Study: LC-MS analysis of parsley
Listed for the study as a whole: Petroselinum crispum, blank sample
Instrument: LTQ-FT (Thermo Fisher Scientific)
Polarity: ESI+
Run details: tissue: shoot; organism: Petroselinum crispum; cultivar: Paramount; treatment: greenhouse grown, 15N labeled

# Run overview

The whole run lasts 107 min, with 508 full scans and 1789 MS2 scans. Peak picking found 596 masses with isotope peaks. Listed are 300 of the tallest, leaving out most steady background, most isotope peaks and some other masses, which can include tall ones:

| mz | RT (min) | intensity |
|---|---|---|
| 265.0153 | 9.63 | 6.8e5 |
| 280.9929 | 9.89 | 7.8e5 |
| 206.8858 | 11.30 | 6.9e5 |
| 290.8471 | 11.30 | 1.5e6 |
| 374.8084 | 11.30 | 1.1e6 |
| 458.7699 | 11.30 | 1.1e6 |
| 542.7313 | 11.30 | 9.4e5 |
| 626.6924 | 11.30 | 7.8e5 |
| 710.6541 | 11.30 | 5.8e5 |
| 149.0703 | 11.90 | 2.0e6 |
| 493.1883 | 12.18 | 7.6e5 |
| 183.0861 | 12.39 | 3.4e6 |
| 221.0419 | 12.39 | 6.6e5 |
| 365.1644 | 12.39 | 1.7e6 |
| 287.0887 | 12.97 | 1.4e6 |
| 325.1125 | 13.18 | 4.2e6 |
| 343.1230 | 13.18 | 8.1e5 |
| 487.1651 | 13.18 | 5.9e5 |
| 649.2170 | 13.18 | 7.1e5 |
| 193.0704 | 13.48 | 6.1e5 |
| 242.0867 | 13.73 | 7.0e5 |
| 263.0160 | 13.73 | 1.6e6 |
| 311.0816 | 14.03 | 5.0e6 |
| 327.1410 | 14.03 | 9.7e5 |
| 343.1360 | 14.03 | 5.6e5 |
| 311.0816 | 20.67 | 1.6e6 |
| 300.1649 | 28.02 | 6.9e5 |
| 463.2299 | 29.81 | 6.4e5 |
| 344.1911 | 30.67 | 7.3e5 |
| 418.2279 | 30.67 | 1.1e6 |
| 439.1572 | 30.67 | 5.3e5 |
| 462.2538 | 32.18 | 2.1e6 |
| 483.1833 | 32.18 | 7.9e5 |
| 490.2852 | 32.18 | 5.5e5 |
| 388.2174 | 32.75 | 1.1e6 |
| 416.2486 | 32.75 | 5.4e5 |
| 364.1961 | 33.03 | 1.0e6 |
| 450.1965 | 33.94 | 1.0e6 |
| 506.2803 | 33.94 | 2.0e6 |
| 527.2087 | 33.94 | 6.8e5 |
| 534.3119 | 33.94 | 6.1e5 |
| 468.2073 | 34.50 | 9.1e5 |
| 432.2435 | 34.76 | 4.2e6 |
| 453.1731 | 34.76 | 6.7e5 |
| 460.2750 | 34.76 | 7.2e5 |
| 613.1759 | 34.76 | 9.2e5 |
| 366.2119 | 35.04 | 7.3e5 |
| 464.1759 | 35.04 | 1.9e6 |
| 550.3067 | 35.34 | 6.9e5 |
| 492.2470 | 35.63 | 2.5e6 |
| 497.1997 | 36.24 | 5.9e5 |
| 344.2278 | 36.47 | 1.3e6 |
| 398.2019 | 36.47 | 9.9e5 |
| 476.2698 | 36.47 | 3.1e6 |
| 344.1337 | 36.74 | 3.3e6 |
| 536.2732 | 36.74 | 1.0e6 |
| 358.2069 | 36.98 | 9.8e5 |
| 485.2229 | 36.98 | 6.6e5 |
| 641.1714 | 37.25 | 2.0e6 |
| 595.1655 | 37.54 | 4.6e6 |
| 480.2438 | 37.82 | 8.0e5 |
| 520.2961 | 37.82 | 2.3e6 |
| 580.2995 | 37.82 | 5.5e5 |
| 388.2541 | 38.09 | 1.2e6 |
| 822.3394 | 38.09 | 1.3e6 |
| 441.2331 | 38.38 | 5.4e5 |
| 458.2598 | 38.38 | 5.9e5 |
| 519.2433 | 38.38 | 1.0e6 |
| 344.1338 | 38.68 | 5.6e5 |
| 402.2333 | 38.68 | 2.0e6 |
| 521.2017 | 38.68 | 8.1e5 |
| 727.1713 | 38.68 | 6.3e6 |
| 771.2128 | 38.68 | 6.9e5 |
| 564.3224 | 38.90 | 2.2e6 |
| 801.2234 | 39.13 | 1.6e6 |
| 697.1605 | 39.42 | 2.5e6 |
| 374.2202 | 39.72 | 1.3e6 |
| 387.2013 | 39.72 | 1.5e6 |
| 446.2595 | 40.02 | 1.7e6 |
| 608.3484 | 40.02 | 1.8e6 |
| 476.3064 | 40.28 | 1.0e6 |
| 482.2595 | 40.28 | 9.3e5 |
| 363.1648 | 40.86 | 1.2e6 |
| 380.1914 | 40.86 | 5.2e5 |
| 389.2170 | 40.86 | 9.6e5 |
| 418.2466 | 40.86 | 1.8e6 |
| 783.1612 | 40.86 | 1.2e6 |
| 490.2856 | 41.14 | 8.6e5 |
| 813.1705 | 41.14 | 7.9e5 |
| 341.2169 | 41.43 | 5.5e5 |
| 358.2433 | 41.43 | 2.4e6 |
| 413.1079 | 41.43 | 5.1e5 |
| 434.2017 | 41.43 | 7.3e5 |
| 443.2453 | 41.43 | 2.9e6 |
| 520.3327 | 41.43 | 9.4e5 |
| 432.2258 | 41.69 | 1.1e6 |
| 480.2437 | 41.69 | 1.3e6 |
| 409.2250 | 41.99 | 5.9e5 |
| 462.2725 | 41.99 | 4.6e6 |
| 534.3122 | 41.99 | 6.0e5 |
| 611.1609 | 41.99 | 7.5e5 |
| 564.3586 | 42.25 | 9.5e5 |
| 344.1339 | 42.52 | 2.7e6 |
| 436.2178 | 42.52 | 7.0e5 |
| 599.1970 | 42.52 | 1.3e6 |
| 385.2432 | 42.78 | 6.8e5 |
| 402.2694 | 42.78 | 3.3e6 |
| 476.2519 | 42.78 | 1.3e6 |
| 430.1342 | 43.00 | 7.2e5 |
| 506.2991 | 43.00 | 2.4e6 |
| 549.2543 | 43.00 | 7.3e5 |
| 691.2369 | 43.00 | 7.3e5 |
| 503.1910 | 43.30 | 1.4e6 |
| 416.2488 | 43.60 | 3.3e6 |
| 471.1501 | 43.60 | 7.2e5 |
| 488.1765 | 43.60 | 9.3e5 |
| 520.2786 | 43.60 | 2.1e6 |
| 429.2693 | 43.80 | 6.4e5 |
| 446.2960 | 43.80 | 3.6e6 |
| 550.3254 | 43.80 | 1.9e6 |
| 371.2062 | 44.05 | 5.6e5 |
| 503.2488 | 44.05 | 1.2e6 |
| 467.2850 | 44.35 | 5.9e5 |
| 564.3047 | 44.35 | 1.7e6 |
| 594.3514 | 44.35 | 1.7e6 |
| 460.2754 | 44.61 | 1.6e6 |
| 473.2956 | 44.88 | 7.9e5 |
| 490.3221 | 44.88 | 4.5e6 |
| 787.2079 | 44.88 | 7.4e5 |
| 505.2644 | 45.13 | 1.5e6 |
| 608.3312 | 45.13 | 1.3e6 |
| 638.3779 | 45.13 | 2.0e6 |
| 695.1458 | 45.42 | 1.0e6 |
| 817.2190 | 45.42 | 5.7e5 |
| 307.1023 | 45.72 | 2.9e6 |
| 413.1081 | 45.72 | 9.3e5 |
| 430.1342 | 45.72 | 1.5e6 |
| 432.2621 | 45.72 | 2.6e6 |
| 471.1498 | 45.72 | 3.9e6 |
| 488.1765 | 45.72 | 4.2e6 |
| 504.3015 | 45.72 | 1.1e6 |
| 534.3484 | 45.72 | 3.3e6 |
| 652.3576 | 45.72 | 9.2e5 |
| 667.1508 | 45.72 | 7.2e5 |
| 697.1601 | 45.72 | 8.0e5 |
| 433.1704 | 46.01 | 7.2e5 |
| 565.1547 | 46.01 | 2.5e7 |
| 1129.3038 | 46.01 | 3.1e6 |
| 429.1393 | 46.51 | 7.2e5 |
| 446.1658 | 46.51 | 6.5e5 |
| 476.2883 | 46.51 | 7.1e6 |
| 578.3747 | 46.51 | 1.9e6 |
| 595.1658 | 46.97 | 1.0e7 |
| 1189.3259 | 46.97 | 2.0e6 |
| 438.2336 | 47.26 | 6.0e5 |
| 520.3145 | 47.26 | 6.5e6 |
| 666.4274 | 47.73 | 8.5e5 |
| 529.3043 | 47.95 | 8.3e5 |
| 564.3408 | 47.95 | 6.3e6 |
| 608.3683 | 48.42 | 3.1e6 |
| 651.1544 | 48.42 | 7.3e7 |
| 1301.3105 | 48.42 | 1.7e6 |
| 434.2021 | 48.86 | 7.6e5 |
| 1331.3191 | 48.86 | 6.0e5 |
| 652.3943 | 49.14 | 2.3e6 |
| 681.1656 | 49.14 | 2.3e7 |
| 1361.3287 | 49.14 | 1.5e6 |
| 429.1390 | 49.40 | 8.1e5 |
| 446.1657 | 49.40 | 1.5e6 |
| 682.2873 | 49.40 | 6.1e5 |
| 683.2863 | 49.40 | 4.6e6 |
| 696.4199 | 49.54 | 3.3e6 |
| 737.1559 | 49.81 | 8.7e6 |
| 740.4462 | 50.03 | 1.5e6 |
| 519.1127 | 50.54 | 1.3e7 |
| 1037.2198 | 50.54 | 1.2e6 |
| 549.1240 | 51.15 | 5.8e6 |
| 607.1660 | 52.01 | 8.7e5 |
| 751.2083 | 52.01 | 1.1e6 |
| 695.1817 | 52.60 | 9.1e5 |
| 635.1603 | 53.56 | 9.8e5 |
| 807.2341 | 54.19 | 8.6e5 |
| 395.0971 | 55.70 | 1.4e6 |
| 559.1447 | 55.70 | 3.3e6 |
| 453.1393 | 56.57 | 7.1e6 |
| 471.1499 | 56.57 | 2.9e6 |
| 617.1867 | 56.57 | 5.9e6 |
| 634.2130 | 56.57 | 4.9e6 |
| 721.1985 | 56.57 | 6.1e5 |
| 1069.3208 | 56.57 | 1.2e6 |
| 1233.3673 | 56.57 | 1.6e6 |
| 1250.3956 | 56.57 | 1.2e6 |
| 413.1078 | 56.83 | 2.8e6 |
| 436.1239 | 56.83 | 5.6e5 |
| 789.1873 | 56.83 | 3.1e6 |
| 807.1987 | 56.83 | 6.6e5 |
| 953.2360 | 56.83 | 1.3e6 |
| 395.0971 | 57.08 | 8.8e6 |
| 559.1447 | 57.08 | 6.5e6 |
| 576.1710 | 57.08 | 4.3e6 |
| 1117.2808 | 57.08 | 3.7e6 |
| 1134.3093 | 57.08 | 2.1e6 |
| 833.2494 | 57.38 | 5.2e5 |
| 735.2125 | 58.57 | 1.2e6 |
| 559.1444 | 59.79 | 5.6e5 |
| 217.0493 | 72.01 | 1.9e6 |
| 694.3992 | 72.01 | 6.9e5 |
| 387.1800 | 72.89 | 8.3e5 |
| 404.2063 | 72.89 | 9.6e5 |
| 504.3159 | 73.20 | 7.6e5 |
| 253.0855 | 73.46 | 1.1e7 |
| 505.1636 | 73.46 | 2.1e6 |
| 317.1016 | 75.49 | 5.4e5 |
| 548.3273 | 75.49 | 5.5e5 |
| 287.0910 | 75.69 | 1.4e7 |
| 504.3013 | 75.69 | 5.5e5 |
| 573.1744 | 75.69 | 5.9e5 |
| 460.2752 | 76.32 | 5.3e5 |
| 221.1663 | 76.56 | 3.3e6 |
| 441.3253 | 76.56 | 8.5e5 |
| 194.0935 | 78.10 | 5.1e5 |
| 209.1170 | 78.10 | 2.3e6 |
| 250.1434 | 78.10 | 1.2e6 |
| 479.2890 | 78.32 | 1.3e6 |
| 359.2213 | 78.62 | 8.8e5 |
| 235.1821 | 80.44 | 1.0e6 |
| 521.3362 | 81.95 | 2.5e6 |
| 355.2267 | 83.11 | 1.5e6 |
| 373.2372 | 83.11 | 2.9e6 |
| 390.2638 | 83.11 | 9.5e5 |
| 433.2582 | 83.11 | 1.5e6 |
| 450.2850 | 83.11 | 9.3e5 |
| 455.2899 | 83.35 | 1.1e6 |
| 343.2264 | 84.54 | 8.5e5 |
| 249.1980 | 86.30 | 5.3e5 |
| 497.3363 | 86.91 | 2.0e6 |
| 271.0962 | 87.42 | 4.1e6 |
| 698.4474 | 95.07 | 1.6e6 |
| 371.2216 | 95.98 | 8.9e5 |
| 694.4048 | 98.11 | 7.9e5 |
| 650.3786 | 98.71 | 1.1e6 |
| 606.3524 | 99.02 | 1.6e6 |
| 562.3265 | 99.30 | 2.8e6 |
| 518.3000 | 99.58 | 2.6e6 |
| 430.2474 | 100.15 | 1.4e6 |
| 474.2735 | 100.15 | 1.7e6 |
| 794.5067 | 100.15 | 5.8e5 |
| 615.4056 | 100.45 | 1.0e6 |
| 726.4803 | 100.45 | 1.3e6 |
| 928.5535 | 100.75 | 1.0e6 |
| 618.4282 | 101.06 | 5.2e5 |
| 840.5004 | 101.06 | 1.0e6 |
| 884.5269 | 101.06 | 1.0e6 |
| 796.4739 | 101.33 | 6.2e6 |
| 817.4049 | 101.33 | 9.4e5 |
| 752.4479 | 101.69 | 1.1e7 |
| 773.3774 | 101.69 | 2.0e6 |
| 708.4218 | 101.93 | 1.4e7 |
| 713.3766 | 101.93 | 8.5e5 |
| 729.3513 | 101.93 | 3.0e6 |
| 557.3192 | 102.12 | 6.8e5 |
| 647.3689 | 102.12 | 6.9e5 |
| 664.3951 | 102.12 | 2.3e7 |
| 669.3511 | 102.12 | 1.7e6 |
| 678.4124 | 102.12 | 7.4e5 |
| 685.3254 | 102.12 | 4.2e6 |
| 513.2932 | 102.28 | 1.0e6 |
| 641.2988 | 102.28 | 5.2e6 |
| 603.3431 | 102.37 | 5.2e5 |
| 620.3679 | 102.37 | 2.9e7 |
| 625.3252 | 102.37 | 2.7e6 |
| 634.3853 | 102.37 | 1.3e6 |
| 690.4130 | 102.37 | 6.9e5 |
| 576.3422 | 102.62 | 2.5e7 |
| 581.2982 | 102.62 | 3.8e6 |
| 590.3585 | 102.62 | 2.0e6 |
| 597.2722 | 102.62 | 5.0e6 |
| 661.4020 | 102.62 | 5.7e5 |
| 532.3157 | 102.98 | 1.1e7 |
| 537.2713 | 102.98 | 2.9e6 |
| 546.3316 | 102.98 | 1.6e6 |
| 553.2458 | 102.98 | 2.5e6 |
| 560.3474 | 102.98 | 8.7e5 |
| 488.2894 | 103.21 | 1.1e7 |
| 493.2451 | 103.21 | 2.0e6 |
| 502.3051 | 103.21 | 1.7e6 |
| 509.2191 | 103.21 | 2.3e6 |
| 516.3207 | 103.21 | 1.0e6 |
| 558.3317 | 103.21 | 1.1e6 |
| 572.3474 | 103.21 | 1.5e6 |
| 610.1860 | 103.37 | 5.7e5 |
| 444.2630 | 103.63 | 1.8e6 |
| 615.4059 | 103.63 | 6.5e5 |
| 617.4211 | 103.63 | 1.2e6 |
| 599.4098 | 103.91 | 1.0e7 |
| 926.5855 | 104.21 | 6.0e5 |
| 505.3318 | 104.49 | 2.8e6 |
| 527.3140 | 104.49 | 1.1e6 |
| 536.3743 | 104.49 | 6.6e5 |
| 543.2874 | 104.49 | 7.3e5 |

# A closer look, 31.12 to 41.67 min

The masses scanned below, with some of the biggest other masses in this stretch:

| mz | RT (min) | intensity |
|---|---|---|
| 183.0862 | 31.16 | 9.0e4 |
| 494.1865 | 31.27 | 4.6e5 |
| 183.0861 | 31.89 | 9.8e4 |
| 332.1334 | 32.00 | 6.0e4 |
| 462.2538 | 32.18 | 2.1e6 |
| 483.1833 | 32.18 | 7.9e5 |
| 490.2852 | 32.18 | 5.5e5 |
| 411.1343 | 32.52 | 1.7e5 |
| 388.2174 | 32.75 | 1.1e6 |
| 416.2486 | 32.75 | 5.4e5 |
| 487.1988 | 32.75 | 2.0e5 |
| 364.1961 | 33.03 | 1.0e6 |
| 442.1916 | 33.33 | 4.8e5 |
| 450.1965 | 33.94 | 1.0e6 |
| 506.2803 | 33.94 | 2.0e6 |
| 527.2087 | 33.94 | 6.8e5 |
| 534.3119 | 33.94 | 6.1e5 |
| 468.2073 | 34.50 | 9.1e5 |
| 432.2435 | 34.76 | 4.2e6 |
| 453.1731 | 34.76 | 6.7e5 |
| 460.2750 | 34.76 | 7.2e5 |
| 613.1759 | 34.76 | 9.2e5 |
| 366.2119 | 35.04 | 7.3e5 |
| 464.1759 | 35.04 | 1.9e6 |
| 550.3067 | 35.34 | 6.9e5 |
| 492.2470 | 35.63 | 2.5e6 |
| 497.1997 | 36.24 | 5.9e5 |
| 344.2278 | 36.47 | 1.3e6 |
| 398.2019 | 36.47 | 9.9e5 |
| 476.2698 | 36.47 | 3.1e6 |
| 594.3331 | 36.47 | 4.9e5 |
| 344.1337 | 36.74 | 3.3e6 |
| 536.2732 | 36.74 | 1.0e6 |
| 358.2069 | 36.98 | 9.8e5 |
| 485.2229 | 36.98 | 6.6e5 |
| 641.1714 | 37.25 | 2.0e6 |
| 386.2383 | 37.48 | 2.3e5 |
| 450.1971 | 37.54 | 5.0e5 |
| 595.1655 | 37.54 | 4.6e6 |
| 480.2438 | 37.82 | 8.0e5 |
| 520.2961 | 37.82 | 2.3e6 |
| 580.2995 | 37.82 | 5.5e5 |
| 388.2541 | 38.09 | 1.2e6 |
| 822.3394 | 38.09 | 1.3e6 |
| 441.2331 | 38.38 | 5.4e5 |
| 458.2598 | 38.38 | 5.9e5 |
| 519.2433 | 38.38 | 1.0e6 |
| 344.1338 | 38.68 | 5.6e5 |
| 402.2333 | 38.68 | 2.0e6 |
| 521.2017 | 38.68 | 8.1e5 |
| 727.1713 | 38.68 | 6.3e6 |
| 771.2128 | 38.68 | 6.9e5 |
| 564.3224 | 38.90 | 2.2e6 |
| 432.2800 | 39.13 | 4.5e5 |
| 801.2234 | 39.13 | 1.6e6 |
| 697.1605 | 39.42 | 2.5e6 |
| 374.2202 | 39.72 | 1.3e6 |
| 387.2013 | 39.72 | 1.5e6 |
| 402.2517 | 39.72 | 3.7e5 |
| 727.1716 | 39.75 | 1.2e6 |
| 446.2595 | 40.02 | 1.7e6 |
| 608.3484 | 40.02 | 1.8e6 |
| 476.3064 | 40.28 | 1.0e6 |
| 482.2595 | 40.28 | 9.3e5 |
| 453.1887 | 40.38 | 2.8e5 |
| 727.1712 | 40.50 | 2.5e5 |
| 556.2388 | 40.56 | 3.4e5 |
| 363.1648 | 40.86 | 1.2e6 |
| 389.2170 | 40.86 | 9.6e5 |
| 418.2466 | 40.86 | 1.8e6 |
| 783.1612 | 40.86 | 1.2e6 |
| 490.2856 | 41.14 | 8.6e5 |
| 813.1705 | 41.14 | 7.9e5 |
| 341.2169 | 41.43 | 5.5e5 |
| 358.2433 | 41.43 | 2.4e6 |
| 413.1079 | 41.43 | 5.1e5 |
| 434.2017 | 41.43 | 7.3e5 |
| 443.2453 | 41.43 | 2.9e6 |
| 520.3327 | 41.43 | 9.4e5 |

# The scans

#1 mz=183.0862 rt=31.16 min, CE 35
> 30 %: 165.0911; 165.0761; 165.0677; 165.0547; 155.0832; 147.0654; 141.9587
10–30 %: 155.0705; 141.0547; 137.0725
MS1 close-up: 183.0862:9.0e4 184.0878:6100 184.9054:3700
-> Composition C6H15O6+; not identified further. Some main peaks are unassigned, so the spectrum may be mixed.

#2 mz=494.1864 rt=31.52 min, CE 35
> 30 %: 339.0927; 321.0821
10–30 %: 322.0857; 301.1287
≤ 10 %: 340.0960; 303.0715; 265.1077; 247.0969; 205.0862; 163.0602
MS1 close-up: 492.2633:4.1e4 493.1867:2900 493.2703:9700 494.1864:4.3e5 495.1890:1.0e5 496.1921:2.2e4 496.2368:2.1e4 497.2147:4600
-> Ion C20H32NO13+, likely [M+NH4]+ of C20H28O13; structure open.
Assigned peaks:
  163.0602: C6H11O5+
  205.0862: C12H13O3+
  247.0969: C14H15O4+
  265.1077: C14H17O5+
  301.1287: C14H21O7+
  303.0715: C12H15O9+
  321.0821: C12H17O10+
  339.0927: C12H19O11+

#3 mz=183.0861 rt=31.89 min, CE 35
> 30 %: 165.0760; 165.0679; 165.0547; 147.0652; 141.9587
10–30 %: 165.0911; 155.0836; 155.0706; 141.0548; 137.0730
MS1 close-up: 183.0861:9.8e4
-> Composition C6H15O6+; not identified further. Some main peaks are unassigned, so the spectrum may be mixed.

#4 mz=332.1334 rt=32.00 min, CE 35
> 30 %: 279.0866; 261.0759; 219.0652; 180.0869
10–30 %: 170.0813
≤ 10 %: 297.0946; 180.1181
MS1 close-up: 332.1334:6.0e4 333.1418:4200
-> Composition C14H22NO8+; not identified further.
Assigned peaks:
  170.0813: C8H12NO3+
  180.0869: C6H14NO5+
  219.0652: C12H11O4+
  261.0759: C14H13O5+
  279.0866: C14H15O6+ loss of 2 H2O + NH3

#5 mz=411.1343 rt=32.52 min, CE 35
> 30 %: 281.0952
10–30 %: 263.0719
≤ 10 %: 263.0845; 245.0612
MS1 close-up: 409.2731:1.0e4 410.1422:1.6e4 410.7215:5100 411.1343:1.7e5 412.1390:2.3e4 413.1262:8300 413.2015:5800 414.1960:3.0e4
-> Tentative formulas, best first: C20H24N2NaO4S+ 0.28. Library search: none.

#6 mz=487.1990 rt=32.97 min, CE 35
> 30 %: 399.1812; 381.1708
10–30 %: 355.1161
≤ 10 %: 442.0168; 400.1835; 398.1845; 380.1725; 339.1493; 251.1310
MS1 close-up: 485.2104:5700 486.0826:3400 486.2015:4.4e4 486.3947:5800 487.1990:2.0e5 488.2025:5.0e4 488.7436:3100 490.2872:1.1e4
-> Tentative formulas, best first: C25H32N2O6P+ 0.19. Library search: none.

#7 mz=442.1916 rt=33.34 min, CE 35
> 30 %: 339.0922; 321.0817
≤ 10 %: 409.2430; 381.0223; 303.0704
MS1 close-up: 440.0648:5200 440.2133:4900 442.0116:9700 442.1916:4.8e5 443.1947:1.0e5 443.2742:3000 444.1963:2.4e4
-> Ion C17H32NO12+, likely [M+NH4]+ of C17H28O12; structure open.
Assigned peaks:
  339.0922: C12H19O11+

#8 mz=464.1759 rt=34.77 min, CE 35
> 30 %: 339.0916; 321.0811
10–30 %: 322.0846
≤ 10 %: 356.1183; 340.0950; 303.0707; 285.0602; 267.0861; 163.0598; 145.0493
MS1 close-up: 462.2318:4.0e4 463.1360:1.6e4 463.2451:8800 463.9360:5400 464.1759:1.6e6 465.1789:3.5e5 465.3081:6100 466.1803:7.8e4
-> Ion C19H30NO12+, likely [M+NH4]+ of C19H26O12; structure open.
Assigned peaks:
  163.0598: C6H11O5+
  303.0707: C12H15O9+
  321.0811: C12H17O10+
  339.0916: C12H19O11+

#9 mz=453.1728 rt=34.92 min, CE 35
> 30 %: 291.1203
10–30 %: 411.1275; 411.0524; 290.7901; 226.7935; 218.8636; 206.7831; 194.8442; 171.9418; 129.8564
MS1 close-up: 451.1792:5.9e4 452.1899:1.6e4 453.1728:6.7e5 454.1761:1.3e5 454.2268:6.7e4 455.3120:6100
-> Losses from the precursor: C3H6 to 411.1275, C6H10O5 to 291.1203. No confident formula. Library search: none.

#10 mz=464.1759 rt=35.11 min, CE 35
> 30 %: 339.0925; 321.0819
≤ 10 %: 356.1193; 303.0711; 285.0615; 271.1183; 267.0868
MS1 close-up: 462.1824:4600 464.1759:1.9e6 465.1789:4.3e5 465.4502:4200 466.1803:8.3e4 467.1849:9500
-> Ion C19H30NO12+, likely [M+NH4]+ of C19H26O12; structure open.
Assigned peaks:
  303.0711: C12H15O9+
  321.0819: C12H17O10+
  339.0925: C12H19O11+
  356.1193: C12H22NO11+

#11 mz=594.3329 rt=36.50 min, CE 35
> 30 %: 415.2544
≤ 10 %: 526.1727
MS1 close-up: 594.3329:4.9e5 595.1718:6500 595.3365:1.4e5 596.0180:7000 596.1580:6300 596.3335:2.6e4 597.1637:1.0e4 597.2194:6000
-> Level 4: C24H48O15 | [M+NH4]+.
Assigned peaks:
  415.2544: C18H39O10+

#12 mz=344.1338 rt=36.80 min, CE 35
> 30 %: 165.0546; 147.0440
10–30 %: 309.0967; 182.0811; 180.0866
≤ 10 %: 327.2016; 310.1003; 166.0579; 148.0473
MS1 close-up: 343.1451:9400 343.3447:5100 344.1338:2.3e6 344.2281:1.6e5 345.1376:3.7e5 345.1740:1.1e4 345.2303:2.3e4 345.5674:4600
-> Composition C15H22NO8+; not identified further. Class: Organooxygen compounds.
Assigned peaks:
  147.0440: C9H7O2+
  165.0546: C9H9O3+
  180.0866: C6H14NO5+
  182.0811: C9H12NO3+
  309.0967: C15H17O7+ loss of H2O + NH3

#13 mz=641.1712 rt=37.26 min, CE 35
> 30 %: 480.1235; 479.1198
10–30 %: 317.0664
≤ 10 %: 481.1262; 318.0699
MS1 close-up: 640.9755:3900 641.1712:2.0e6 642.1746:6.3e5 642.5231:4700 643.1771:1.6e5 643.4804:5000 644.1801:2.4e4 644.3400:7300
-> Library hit: Isorhamnetin-3,7-di-O-glucoside; C28H32O17; [M+H]+; C1(O)C(Oc2c(-c3ccc(O)c(OC)c3)oc3cc(OC4OC(CO)C(O)C(O)C4O)cc(O)c3c2=O)OC(CO)C(O)C1O. Stereochemistry is not determined.
Assigned peaks:
  317.0664: C16H13O7+
  479.1198: C22H23O12+

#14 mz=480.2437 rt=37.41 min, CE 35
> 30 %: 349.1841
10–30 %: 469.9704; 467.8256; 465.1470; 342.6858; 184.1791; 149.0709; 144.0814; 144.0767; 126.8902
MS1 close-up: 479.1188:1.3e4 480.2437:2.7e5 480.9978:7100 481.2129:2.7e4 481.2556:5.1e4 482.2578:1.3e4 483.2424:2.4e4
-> No confident formula. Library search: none.

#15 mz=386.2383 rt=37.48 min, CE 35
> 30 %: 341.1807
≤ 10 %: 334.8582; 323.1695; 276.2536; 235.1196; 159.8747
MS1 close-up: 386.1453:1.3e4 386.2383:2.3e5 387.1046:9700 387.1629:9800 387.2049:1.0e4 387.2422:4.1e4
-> Losses from the precursor: C2H7N to 341.1807. Tentative formulas, best first: C16H36NO9+ 0.42. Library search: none.

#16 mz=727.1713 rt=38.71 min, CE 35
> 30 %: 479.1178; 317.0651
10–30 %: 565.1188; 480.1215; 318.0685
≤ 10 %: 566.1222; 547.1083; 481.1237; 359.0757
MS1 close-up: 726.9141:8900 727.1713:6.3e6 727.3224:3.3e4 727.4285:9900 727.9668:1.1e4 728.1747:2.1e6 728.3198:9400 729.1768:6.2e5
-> Ion C31H35O20+, likely [M+H]+ of C31H34O20; structure open.
Assigned peaks:
  317.0651: C16H13O7+
  359.0757: C18H15O8+
  479.1178: C22H23O12+
  547.1083: C25H23O14+
  565.1188: C25H25O15+
Chance of each structure:
  COc1cc(-c2oc3cc(OC4OC(CO)C(O)C(O)C4O)cc(O)c3c(=O)c2OC2OC(COC(=O)CC(=O)O)C(O)C(O)C2O)ccc1O as [M+H]+ (in silico): 0.09
  COc1cc(-c2[o+]c3cc(O)cc(OC4OC(COC(=O)CC(=O)O)C(O)C(O)C4O)c3cc2OC2OC(CO)C(O)C(O)C2O)cc(O)c1O as [M]+: 0.04
  other: 0.87

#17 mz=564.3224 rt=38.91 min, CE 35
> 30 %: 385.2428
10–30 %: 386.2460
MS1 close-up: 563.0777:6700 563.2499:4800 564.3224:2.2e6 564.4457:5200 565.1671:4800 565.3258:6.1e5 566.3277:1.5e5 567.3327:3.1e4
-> Tentative formulas, best first: C27H52NO7P2+ 0.41. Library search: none.

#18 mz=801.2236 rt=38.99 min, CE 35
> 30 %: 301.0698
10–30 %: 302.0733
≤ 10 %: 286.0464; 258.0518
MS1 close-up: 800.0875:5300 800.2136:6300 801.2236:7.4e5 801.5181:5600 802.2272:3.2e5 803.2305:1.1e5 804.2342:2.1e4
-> Ion C38H41O19+, likely [M]+ of C38H41O19; structure open. Class: Flavonoids.
Assigned peaks:
  301.0698: C16H13O6+
Chance of each structure for C38H41O19 [M]+:
  COc1cc(C=CC(=O)OCC2OC(Oc3cc4c(OC5OC(CO)C(O)C(O)C5O)cc(O)cc4[o+]c3-c3ccc(O)c(OC)c3)C(O)C(O)C2O)ccc1O (in silico): 0.08
  COc1cc(C=CC(=O)OCC2OC(OCC3OC(Oc4cc5c(O)cc(O)cc5[o+]c4-c4ccc(O)c(OC)c4)C(O)C(O)C3O)C(O)C(O)C2O)ccc1O (in silico): 0.03
  other: 0.89

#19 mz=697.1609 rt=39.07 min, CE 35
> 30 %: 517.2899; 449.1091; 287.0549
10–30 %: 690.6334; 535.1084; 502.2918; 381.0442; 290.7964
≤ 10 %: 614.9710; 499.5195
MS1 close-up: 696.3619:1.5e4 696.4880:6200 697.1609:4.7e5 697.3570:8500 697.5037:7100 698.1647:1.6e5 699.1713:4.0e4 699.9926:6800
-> Tentative composition C30H33O19+.
Assigned peaks:
  287.0549: C15H11O6+
  381.0442: C16H13O11+
  449.1091: C21H21O11+
  535.1084: C24H23O14+

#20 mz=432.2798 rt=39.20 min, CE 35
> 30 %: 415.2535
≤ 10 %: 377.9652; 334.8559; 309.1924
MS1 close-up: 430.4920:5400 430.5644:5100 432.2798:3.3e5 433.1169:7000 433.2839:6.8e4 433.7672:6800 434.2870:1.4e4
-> Losses from the precursor: NH3 to 415.2535. No confident formula. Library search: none.

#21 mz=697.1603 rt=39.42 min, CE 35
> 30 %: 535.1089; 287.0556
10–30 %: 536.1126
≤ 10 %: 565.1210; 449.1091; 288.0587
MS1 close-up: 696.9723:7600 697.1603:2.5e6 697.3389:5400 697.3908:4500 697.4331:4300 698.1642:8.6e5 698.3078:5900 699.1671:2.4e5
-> Ion C30H33O19+, likely [M+H]+ of C30H32O19; structure open.
Assigned peaks:
  287.0556: C15H11O6+
  449.1091: C21H21O11+
  535.1089: C24H23O14+
  565.1210: C25H25O15+
Chance of each structure for C30H33O19 [M]+:
  Cyanidin 3-(6''-malonylglucoside)-5-glucoside, O=C(O)CC(=O)OCC1OC(Oc2cc3c(OC4OC(CO)C(O)C(O)C4O)cc(O)cc3[o+]c2-c2ccc(O)c(O)c2)C(O)C(O)C1O: 0.12
  other: 0.88

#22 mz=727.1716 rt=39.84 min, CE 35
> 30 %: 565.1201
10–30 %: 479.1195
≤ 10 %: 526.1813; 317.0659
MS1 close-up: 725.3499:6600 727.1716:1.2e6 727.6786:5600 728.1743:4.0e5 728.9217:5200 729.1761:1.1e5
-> Tentative composition C31H35O20+. A better scan would help confirm this.
Assigned peaks:
  317.0659: C16H13O7+
  479.1195: C22H23O12+
  565.1201: C25H25O15+

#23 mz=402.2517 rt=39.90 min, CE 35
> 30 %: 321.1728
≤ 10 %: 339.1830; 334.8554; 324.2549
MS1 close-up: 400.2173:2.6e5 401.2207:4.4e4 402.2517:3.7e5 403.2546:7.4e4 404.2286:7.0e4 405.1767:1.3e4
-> Tentative formulas, best first: C19H37N3O4P+ 0.44. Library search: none.

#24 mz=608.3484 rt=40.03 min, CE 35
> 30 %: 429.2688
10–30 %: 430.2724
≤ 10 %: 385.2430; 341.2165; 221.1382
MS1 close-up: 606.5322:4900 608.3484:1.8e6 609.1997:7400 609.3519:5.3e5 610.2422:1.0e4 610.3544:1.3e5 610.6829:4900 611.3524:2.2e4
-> Tentative formulas, best first: C29H56NO8P2+ 0.43. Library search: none.

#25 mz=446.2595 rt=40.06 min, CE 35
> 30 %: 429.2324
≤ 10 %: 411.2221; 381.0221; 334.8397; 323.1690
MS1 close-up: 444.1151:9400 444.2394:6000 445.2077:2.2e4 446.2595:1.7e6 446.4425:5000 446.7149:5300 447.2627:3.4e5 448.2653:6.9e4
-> Losses from the precursor: NH3 to 429.2324. Tentative formulas, best first: C28H33FN3O+ 0.14. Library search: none.

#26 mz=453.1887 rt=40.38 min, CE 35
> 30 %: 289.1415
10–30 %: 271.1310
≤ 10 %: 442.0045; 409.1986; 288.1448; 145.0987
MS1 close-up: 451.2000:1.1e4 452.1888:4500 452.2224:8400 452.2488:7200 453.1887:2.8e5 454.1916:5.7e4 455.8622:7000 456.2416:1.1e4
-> Tentative formulas, best first: C24H30NaO7+ 0.32. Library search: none.

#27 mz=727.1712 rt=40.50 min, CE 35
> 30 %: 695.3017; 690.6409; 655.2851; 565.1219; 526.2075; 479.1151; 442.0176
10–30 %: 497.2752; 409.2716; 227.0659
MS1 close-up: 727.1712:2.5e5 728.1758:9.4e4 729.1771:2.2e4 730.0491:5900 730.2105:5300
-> Tentative composition C31H35O20+. A better scan would help confirm this. Some main peaks are unassigned, so the spectrum may be mixed.

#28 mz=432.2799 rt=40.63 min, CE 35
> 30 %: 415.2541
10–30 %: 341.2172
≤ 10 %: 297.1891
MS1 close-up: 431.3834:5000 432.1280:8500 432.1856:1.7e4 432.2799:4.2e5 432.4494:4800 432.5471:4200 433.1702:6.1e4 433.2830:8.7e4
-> Losses from the precursor: NH3 to 415.2541, C3H9NO2 to 341.2172. Tentative formulas, best first: C21H43N3O2PS+ 0.14. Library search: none.

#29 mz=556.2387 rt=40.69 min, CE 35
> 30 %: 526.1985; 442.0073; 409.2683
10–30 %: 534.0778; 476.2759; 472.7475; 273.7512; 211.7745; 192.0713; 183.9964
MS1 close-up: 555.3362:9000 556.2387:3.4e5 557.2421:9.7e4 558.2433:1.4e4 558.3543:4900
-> Tentative composition C26H38NO12+. A better scan would help confirm this. Some main peaks are unassigned, so the spectrum may be mixed.

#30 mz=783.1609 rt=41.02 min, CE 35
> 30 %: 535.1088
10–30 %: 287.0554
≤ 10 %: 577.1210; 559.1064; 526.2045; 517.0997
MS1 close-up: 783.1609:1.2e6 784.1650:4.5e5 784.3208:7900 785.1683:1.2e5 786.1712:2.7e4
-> Ion C33H35O22+, likely [M+H]+ of C33H34O22; structure open.
Assigned peaks:
  287.0554: C15H11O6+
  517.0997: C24H21O13+
  535.1088: C24H23O14+
  577.1210: C26H25O15+
Chance of each structure:
  O=C(O)CC(=O)OCC1OC(Oc2cc(O)c3c(=O)cc(-c4ccc(O)c(OC5OC(COC(=O)CC(=O)O)C(O)C(O)C5O)c4)oc3c2)C(O)C(O)C1O as [M+H]+ (in silico): 0.10
  O=C(O)CC(=O)OCC1OC(Oc2cc3c(OC4OC(COC(=O)CC(=O)O)C(O)C(O)C4O)cc(O)cc3[o+]c2-c2ccc(O)c(O)c2)C(O)C(O)C1O as [M]+: 0.08
  other: 0.82

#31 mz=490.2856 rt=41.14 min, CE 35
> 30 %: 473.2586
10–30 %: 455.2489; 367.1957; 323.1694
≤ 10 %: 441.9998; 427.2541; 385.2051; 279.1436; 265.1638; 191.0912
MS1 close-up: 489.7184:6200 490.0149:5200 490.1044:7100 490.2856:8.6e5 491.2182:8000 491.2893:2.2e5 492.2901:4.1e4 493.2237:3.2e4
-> Losses from the precursor: NH3 to 473.2586, H2O + NH3 to 455.2489. No confident formula. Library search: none.

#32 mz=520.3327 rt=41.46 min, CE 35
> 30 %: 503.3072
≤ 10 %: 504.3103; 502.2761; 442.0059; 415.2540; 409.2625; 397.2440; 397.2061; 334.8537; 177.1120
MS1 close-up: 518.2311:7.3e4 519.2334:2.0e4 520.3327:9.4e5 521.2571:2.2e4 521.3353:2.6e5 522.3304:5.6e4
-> Likely undecaethylene glycol, OCCOCCOCCOCCOCCOCCOCCOCCOCCOCCOCCO (C22H46O12, [M+NH4]+). A better scan would help confirm this.
Assigned peaks:
  177.1120: C8H17O4+ (*CCOCCOCCOCCO)
  503.3072: C22H47O12+ loss of NH3
Chance of each structure for C22H46O12 [M+NH4]+:
  undecaethylene glycol, OCCOCCOCCOCCOCCOCCOCCOCCOCCOCCOCCO: 0.80
  other: 0.20

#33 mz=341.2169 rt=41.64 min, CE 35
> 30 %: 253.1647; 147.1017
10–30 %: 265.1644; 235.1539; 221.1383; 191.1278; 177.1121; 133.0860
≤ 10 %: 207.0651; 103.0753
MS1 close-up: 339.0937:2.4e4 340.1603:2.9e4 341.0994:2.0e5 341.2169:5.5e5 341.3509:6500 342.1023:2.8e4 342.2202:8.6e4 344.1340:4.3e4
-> Ion C15H33O8+, likely [M+H]+ of C15H32O8; structure open.
Assigned peaks:
  103.0753: C5H11O2+
  133.0860: C6H13O3+
  147.1017: C7H15O3+
  177.1121: C8H17O4+
  191.1278: C9H19O4+
  221.1383: C10H21O5+
  235.1539: C11H23O5+
  253.1647: C11H25O6+ loss of C4H8O2
  265.1644: C12H25O6+ loss of C3H8O2
Chance of each structure for C15H32O8 [M+H]+:
  COCCOCCOCCOCCOCCOCCOCCO: 0.49
  other: 0.51

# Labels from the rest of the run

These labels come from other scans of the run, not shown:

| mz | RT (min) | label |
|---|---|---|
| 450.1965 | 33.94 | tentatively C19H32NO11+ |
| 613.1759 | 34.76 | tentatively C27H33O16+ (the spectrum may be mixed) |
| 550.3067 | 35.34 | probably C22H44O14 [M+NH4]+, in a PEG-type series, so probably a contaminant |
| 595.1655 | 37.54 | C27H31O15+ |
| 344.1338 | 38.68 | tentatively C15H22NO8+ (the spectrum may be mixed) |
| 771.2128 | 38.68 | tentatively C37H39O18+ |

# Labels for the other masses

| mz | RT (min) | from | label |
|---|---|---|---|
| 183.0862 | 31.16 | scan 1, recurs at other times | probably C6H15O6+ (the spectrum may be mixed) (perhaps background, or a peak's tail) |
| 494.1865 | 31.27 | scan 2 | probably C20H28O13 [M+NH4]+ |
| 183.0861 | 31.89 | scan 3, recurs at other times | probably C6H15O6+ (the spectrum may be mixed) (perhaps background, or a peak's tail) |
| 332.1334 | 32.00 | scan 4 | C14H22NO8+ |
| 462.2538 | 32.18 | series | probably an ethoxylated polymer, one of a series with steps of C2H4O |
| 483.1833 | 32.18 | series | probably an ethoxylated polymer, one of a series with steps of C2H4O |
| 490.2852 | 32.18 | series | probably an ethoxylated polymer, one of a series with steps of C2H4O |
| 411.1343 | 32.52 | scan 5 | unlabelled |
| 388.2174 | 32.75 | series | probably an ethoxylated polymer, one of a series with steps of C2H4O |
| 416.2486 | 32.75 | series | probably an ethoxylated polymer, one of a series with steps of C2H4O |
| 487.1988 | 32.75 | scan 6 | unlabelled |
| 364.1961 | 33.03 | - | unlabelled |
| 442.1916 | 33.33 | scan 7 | probably C17H28O12 [M+NH4]+ |
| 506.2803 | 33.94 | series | probably an ethoxylated polymer, one of a series with steps of C2H4O |
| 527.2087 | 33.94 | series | probably an ethoxylated polymer, one of a series with steps of C2H4O |
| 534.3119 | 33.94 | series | probably an ethoxylated polymer, one of a series with steps of C2H4O |
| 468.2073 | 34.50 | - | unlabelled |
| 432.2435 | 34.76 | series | probably an ethoxylated polymer, one of a series with steps of C2H4O |
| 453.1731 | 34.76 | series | probably an ethoxylated polymer, one of a series with steps of C2H4O |
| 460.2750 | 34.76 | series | probably an ethoxylated polymer, one of a series with steps of C2H4O |
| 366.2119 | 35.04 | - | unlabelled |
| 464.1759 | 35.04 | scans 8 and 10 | probably C19H26O12 [M+NH4]+ |
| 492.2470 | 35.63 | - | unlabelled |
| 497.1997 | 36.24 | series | probably an ethoxylated polymer, one of a series with steps of C2H4O |
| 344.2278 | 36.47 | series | probably an ethoxylated polymer, one of a series with steps of C2H4O |
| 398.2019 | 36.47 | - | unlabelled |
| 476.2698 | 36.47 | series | probably an ethoxylated polymer, one of a series with steps of C2H4O |
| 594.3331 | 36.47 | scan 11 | probably C24H48O15 [M+NH4]+, in a PEG-type series, so probably a contaminant |
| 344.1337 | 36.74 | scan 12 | C15H22NO8+ |
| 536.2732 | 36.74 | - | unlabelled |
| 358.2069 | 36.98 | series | probably an ethoxylated polymer, one of a series with steps of C2H4O |
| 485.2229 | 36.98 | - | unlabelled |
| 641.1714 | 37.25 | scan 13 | putatively Isorhamnetin-3,7-di-O-glucoside or an isomer, C28H32O17 [M+H]+ |
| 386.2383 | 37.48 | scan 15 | unlabelled |
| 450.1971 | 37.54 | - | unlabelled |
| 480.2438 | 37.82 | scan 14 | unlabelled |
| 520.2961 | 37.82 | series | probably an ethoxylated polymer, one of a series with steps of C2H4O |
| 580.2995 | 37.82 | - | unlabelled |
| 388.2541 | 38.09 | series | probably an ethoxylated polymer, one of a series with steps of C2H4O |
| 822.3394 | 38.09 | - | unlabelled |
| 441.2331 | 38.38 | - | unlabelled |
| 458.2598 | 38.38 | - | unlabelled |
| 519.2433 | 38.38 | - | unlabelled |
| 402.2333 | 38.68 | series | probably an ethoxylated polymer, one of a series with steps of C2H4O |
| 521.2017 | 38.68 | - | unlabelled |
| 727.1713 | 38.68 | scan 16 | probably C31H34O20 [M+H]+ |
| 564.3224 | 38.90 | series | probably an ethoxylated polymer, one of a series with steps of C2H4O |
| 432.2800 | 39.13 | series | probably an ethoxylated polymer, one of a series with steps of C2H4O |
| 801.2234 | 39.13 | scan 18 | probably C38H41O19 [M]+ |
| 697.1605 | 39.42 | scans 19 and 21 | probably C30H32O19 [M+H]+ |
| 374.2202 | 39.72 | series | probably an ethoxylated polymer, one of a series with steps of C2H4O |
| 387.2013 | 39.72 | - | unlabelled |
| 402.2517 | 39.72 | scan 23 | unlabelled |
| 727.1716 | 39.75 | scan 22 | tentatively C31H35O20+ |
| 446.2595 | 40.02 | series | probably an ethoxylated polymer, one of a series with steps of C2H4O |
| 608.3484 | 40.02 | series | probably an ethoxylated polymer, one of a series with steps of C2H4O |
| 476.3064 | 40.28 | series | probably an ethoxylated polymer, one of a series with steps of C2H4O |
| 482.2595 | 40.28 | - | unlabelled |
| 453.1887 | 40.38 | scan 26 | unlabelled |
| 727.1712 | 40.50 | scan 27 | tentatively C31H35O20+ (the spectrum may be mixed) |
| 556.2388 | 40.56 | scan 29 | tentatively C26H38NO12+ (the spectrum may be mixed) |
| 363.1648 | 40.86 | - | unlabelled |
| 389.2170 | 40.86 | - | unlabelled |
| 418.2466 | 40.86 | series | probably an ethoxylated polymer, one of a series with steps of C2H4O |
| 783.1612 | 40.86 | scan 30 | probably C33H34O22 [M+H]+ |
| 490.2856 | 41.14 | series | probably an ethoxylated polymer, one of a series with steps of C2H4O |
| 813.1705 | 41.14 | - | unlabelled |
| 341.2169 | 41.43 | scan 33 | probably C15H32O8 [M+H]+ |
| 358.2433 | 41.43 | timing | probably [M+NH4]+ of the molecule that gives 341.2169 (C15H32O8) |
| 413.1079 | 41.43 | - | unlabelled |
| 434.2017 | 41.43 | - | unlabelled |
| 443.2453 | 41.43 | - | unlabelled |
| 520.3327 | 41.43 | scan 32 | likely undecaethylene glycol, C22H46O12 [M+NH4]+, usually a lab contaminant |

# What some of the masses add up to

- At 41.43 min, 2 masses probably come from one molecule, C15H32O8: 341.2169 [M+H]+ and 358.2433 [M+NH4]+.